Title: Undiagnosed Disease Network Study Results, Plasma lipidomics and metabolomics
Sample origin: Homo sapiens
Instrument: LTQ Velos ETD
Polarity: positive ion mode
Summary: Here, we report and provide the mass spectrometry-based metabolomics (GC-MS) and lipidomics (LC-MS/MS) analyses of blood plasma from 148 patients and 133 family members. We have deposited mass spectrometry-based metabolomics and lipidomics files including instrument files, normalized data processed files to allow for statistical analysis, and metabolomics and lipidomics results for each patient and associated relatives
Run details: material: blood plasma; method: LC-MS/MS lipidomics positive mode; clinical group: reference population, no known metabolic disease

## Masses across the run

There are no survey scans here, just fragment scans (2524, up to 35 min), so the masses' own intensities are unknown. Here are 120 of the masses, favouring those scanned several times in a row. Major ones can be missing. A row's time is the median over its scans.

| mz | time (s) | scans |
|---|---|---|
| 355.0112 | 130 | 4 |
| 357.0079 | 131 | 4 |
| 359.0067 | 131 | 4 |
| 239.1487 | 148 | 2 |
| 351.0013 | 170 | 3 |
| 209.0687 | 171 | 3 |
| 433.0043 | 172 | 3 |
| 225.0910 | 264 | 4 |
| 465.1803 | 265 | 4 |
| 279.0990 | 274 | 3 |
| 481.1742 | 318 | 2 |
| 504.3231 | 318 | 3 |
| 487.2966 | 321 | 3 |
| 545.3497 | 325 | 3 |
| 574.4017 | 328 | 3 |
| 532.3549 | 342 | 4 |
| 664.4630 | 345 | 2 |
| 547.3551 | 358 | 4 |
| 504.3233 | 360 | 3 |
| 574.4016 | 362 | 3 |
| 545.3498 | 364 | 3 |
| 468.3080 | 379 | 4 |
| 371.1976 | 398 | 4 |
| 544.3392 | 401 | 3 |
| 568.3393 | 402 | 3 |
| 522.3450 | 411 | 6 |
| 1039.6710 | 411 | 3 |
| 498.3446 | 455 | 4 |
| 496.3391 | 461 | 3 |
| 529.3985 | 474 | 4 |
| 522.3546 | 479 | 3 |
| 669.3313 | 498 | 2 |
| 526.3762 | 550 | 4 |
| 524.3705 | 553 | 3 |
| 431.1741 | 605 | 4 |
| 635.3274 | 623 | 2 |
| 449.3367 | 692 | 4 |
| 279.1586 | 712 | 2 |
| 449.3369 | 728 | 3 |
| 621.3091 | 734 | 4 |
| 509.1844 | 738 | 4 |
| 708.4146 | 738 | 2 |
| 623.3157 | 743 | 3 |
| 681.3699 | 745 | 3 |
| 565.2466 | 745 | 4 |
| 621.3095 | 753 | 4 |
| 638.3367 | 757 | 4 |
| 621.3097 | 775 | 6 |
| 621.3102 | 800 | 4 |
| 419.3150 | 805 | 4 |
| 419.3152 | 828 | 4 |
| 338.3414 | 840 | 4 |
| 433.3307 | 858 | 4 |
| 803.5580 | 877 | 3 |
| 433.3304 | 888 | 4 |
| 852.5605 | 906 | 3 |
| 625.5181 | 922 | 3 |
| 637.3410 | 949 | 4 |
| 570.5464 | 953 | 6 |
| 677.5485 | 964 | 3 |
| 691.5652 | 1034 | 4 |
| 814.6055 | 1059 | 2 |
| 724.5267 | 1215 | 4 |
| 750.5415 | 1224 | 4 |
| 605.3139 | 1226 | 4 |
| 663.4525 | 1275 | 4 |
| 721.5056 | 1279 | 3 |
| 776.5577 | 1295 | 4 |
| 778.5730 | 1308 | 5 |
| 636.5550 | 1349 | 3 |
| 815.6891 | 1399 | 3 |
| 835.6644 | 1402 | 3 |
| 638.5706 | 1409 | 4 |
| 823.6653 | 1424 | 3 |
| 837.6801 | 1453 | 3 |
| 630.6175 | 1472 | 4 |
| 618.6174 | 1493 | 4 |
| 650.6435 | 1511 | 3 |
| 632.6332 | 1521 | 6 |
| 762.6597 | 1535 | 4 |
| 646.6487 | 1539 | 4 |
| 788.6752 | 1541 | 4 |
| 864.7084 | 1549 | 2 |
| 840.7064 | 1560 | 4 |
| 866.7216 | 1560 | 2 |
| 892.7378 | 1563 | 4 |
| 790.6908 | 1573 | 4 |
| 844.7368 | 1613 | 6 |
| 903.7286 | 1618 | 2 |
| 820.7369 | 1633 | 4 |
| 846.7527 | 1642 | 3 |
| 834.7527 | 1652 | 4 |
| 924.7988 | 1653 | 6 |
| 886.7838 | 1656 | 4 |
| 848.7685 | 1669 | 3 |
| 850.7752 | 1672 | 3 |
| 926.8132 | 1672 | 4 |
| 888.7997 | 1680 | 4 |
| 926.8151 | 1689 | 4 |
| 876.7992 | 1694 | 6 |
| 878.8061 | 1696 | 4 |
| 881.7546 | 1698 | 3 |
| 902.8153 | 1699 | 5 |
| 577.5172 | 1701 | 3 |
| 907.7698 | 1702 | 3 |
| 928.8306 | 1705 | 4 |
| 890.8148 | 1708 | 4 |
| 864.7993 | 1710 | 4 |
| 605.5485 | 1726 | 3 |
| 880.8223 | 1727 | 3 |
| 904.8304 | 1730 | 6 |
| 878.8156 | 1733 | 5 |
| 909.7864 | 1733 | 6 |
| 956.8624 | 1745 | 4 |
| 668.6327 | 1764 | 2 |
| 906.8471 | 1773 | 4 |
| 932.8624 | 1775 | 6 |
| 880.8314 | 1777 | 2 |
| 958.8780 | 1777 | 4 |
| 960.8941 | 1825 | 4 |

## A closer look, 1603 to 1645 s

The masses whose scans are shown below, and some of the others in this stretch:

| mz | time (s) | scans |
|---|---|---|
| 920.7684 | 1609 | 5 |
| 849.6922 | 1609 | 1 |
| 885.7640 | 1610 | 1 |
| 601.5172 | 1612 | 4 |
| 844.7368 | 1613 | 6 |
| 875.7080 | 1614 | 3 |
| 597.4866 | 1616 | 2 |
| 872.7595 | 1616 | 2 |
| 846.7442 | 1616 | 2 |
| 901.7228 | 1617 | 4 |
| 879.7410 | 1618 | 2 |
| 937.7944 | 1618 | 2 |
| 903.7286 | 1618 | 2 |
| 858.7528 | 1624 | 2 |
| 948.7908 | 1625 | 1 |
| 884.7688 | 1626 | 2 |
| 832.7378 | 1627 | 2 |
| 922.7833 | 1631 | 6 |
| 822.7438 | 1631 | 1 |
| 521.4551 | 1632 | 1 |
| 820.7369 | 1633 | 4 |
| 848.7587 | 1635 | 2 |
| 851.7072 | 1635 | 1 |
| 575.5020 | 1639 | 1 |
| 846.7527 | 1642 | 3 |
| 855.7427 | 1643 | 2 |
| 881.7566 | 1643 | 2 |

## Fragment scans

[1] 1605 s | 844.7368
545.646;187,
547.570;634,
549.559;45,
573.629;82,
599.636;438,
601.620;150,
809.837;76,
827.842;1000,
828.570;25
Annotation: Best ion formula, uncertain: C53H98NO6+.

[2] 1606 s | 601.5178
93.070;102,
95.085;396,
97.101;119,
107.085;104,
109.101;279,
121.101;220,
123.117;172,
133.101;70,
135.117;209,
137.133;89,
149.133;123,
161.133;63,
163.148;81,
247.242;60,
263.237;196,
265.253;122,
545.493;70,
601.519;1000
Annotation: Best ion formula, uncertain: C39H69O4+. Estimated probability 0.85.
Fragment ions: 93.070 = C7H9+; 95.085 = C7H11+; 97.101 = C7H13+; 107.085 = C8H11+; 109.101 = C8H13+; 121.101 = C9H13+; 123.117 = C9H15+; 133.101 = C10H13+; 135.117 = C10H15+; 137.133 = C10H17+; 149.133 = C11H17+; 161.133 = C12H17+; 163.148 = C12H19+; 247.242 = C18H31+; 263.237 = C18H31O+; 265.253 = C18H33O+; 545.493 = C36H65O3+ loss of C3H4O; 601.519 = C39H69O4+ precursor

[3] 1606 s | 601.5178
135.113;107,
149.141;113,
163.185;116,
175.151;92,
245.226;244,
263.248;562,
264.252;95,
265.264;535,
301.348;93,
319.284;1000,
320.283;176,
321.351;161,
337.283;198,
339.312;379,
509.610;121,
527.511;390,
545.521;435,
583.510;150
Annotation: Best ion formula, uncertain: C39H69O4+.

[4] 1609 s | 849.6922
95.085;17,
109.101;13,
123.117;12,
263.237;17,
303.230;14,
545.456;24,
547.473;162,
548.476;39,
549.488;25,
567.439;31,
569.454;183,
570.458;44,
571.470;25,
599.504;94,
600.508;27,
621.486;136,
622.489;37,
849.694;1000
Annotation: Best ion formula, uncertain: C53H94NaO6+.
Fragment ions: 95.085 = C7H11+; 109.101 = C8H13+; 123.117 = C9H15+; 263.237 = C18H31O+; 303.230 = C18H32NaO2+; 545.456 = C35H61O4+; 547.473 = C35H63O4+; 549.488 = C35H65O4+; 599.504 = C39H67O4+; 621.486 = C39H66NaO4+; 849.694 = C53H94NaO6+ precursor

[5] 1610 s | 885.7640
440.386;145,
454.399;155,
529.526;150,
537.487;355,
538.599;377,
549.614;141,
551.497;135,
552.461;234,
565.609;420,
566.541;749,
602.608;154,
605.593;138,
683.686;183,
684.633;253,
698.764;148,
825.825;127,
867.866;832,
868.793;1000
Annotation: Best ion formula, uncertain: C55H101N2O6+. Another ion of the same compound would help confirm this.

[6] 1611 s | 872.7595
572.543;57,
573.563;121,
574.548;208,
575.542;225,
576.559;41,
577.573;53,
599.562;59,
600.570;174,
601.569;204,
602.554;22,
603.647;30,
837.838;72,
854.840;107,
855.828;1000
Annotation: Composition C55H100NO6+; not identified further. What was isolated is the M+2 isotope of that ion.

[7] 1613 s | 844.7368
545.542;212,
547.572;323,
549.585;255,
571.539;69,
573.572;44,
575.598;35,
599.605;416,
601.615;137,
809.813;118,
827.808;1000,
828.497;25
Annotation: Composition C53H98NO6+; not identified further. This scan alone may not settle the call.

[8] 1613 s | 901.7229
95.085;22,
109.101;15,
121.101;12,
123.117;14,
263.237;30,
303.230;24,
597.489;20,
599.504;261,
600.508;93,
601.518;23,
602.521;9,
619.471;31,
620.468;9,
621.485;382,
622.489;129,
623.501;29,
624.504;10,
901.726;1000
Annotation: Best ion formula, uncertain: C57H98NaO6+.
Fragment ions: 95.085 = C7H11+; 263.237 = C18H31O+; 303.230 = C18H32NaO2+; 597.489 = C39H65O4+; 599.504 = C39H67O4+; 901.726 = C57H98NaO6+ precursor

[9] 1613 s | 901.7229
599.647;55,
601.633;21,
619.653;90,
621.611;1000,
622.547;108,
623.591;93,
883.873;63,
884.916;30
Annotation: Composition C57H98NaO6+; not identified further. This scan alone may not settle the call.

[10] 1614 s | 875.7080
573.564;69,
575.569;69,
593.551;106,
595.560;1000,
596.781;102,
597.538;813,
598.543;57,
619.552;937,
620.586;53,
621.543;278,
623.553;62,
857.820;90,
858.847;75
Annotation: Composition C55H96NaO6+; not identified further. This scan alone may not settle the call.

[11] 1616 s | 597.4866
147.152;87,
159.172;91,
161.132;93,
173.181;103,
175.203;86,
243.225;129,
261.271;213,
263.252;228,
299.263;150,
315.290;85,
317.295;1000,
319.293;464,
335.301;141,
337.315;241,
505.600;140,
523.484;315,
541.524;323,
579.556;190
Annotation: Best ion formula, uncertain: C39H65O4+. This scan alone may not settle the call.

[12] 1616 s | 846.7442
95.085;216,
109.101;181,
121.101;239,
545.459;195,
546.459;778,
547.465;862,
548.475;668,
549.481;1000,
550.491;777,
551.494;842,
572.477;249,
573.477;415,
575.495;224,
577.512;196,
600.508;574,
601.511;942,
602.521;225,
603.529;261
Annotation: Composition C53H98NO6+; not identified further. What was isolated is the M+2 isotope of that ion.

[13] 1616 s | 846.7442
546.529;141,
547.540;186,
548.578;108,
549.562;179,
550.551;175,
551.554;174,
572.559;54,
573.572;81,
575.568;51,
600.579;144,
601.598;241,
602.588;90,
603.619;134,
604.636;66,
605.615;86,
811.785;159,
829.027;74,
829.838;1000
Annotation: Best ion formula, uncertain: C53H98NO6+. What was isolated is the M+2 isotope of that ion.

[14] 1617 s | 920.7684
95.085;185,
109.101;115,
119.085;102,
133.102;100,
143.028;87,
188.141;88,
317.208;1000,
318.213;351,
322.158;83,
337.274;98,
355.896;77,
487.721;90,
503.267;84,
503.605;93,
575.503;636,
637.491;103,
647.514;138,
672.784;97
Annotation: Composition C59H102NO6+; not identified further.

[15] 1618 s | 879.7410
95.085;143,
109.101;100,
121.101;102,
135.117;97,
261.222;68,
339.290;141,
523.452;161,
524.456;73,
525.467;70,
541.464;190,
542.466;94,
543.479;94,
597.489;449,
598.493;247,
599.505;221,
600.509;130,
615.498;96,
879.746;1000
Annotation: Likely formula C57H98O6 ([M+H]+, ion C57H99O6+). Estimated probability 0.98. Class: Glycerolipids.
Fragment ions: 95.085 = C7H11+; 109.101 = C8H13+; 121.101 = C9H13+; 135.117 = C10H15+; 261.222 = C18H29O+; 339.290 = C21H39O3+; 523.452 = C36H59O2+; 525.467 = C36H61O2+; 541.464 = C36H61O3+; 543.479 = C36H63O3+; 597.489 = C39H65O4+; 598.493 = C39H66O4+•; 599.505 = C39H67O4+; 600.509 = C39H68O4+•; 615.498 = C39H67O5+; 879.746 = C57H99O6+ precursor

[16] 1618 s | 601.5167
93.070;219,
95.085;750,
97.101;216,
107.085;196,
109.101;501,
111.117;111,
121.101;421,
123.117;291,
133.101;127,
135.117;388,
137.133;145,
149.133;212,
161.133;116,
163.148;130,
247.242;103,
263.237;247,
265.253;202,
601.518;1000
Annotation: Likely formula C39H70O5 ([M+H-H2O]+, ion C39H69O4+). Estimated probability 0.84.
Fragment ions: 93.070 = C7H9+; 95.085 = C7H11+; 97.101 = C7H13+; 107.085 = C8H11+; 109.101 = C8H13+; 111.117 = C8H15+; 121.101 = C9H13+; 123.117 = C9H15+; 133.101 = C10H13+; 135.117 = C10H15+; 137.133 = C10H17+; 149.133 = C11H17+; 161.133 = C12H17+; 163.148 = C12H19+; 247.242 = C18H31+; 263.237 = C18H31O+; 265.253 = C18H33O+; 601.518 = C39H69O4+ precursor

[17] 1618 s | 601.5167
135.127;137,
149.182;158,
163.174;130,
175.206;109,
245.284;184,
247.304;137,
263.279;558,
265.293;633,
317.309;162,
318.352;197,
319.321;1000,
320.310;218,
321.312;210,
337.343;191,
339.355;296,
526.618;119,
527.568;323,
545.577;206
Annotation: Best ion formula, uncertain: C39H69O4+. This scan alone may not settle the call.

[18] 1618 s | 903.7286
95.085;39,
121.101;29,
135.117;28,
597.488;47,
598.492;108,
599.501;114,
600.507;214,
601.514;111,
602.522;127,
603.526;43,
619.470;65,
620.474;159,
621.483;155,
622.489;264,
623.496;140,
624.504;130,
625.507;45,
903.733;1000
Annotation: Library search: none. No confident formula. By mass alone: 135.117 C10H15+, 121.101 C9H13+, 95.085 C7H11+.

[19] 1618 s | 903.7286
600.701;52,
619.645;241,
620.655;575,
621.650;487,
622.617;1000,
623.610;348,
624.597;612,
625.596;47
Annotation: Best ion formula, uncertain: C57H98NaO6+. What was isolated is the M+2 isotope of that ion.

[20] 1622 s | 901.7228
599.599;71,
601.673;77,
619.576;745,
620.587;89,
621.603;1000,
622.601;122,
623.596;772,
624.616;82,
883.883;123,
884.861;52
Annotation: Comes out with scan 15, and together they fit one molecule, C57H98O6, as [M+H]+ there and [M+Na]+ here. The ion is then C57H98NaO6+.
Fragment ions: 599.599 = C38H79O4+; 619.576 = C42H76NaO+; 623.596 = C40H79O4+

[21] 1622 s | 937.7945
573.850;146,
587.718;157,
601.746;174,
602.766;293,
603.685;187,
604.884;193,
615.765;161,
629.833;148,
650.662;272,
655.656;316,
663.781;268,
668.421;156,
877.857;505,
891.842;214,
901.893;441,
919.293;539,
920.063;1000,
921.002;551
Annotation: Best ion formula, uncertain: C59H105N2O6+. Another ion of the same compound would help confirm this.

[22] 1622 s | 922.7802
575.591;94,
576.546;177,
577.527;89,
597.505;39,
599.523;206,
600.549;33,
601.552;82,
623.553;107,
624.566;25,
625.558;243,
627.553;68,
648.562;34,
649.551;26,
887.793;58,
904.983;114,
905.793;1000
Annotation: Composition C59H104NO6+; not identified further. This scan alone may not settle the call. Much of the strong signal is not assigned to this ion.

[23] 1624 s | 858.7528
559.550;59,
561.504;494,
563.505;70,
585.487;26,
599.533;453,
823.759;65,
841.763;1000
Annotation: Best ion formula, uncertain: C54H100NO6+. Much of the strong signal is not assigned to this ion.

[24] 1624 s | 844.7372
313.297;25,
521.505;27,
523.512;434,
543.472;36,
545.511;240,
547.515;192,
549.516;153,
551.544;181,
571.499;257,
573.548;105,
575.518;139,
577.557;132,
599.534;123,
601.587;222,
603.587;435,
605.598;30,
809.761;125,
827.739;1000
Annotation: Best ion formula, uncertain: C53H98NO6+.

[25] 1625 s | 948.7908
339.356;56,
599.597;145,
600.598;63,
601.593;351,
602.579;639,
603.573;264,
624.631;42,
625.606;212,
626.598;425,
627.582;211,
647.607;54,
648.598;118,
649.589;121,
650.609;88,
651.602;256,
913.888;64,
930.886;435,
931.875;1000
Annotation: Best ion formula, uncertain: C61H104NO6+. What was isolated is the M+2 isotope of that ion. Estimated probability 0.80.

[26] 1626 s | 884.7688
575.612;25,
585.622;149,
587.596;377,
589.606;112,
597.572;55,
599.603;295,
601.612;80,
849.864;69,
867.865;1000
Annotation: Best ion formula, uncertain: C56H102NO6+. Much of the strong signal is not assigned to this ion.

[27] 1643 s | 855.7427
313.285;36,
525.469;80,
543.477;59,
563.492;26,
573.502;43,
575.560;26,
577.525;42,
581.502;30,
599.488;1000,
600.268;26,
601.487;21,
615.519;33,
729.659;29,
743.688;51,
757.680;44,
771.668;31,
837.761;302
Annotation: Best ion formula, uncertain: C55H99O6+. Much of the strong signal is not assigned to this ion.

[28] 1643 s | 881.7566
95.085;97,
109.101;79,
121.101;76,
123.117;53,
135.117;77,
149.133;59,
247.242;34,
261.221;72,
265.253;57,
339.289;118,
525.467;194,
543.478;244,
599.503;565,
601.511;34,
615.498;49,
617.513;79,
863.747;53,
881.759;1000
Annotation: Likely formula C57H100O6 ([M+H]+, ion C57H101O6+). Estimated probability 0.95. Class: Glycerolipids.
Fragment ions: 95.085 = C7H11+; 109.101 = C8H13+; 121.101 = C9H13+; 123.117 = C9H15+; 135.117 = C10H15+; 149.133 = C11H17+; 247.242 = C18H31+; 261.221 = C18H29O+; 265.253 = C18H33O+; 339.289 = C21H39O3+; 525.467 = C36H61O2+; 543.478 = C36H63O3+; 599.503 = C39H67O4+; 615.498 = C39H67O5+; 617.513 = C39H69O5+; 863.747 = C57H99O5+ loss of H2O; 881.759 = C57H101O6+ precursor

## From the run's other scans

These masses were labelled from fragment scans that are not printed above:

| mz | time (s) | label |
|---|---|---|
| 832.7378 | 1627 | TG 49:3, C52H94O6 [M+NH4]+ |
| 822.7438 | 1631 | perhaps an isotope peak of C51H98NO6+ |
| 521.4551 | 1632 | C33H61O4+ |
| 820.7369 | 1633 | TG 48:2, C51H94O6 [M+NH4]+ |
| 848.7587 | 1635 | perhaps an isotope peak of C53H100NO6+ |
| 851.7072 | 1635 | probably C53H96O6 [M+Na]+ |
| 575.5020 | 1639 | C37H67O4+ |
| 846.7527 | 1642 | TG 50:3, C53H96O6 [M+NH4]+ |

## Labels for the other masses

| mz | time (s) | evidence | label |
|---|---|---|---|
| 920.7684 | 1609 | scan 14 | probably C59H102NO6+ |
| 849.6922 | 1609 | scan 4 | tentatively C53H94NaO6+ |
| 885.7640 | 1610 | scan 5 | tentatively C55H101N2O6+ |
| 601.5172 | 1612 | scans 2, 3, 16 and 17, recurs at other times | probably C39H70O5 [M+H-H2O]+ (perhaps background, or a peak's tail) |
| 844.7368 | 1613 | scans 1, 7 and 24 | tentatively C53H98NO6+ |
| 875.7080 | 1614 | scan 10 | probably C55H96NaO6+ |
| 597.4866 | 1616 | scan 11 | tentatively C39H65O4+ |
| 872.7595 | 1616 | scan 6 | perhaps an isotope peak of C55H100NO6+ |
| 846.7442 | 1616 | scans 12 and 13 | perhaps an isotope peak of C53H98NO6+ |
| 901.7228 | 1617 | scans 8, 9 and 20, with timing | probably [M+Na]+ of the molecule that gives 879.7410 (C57H98O6) |
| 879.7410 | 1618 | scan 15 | probably C57H98O6 [M+H]+ |
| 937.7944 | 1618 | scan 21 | tentatively C59H105N2O6+ |
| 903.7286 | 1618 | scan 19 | perhaps an isotope peak of C57H98NaO6+ |
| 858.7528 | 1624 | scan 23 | tentatively C54H100NO6+ (the spectrum may be mixed) |
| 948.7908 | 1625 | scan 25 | perhaps an isotope peak of C61H104NO6+ |
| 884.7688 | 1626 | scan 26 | tentatively C56H102NO6+ (the spectrum may be mixed) |
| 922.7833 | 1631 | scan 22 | probably C59H104NO6+ (the spectrum may be mixed) |
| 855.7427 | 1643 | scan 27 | tentatively C55H99O6+ (the spectrum may be mixed) |
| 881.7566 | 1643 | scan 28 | probably C57H100O6 [M+H]+ |

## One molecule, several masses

- At 1618 s, 2 masses probably come from one molecule, C57H98O6: 879.7410 [M+H]+ and 901.7228 [M+Na]+.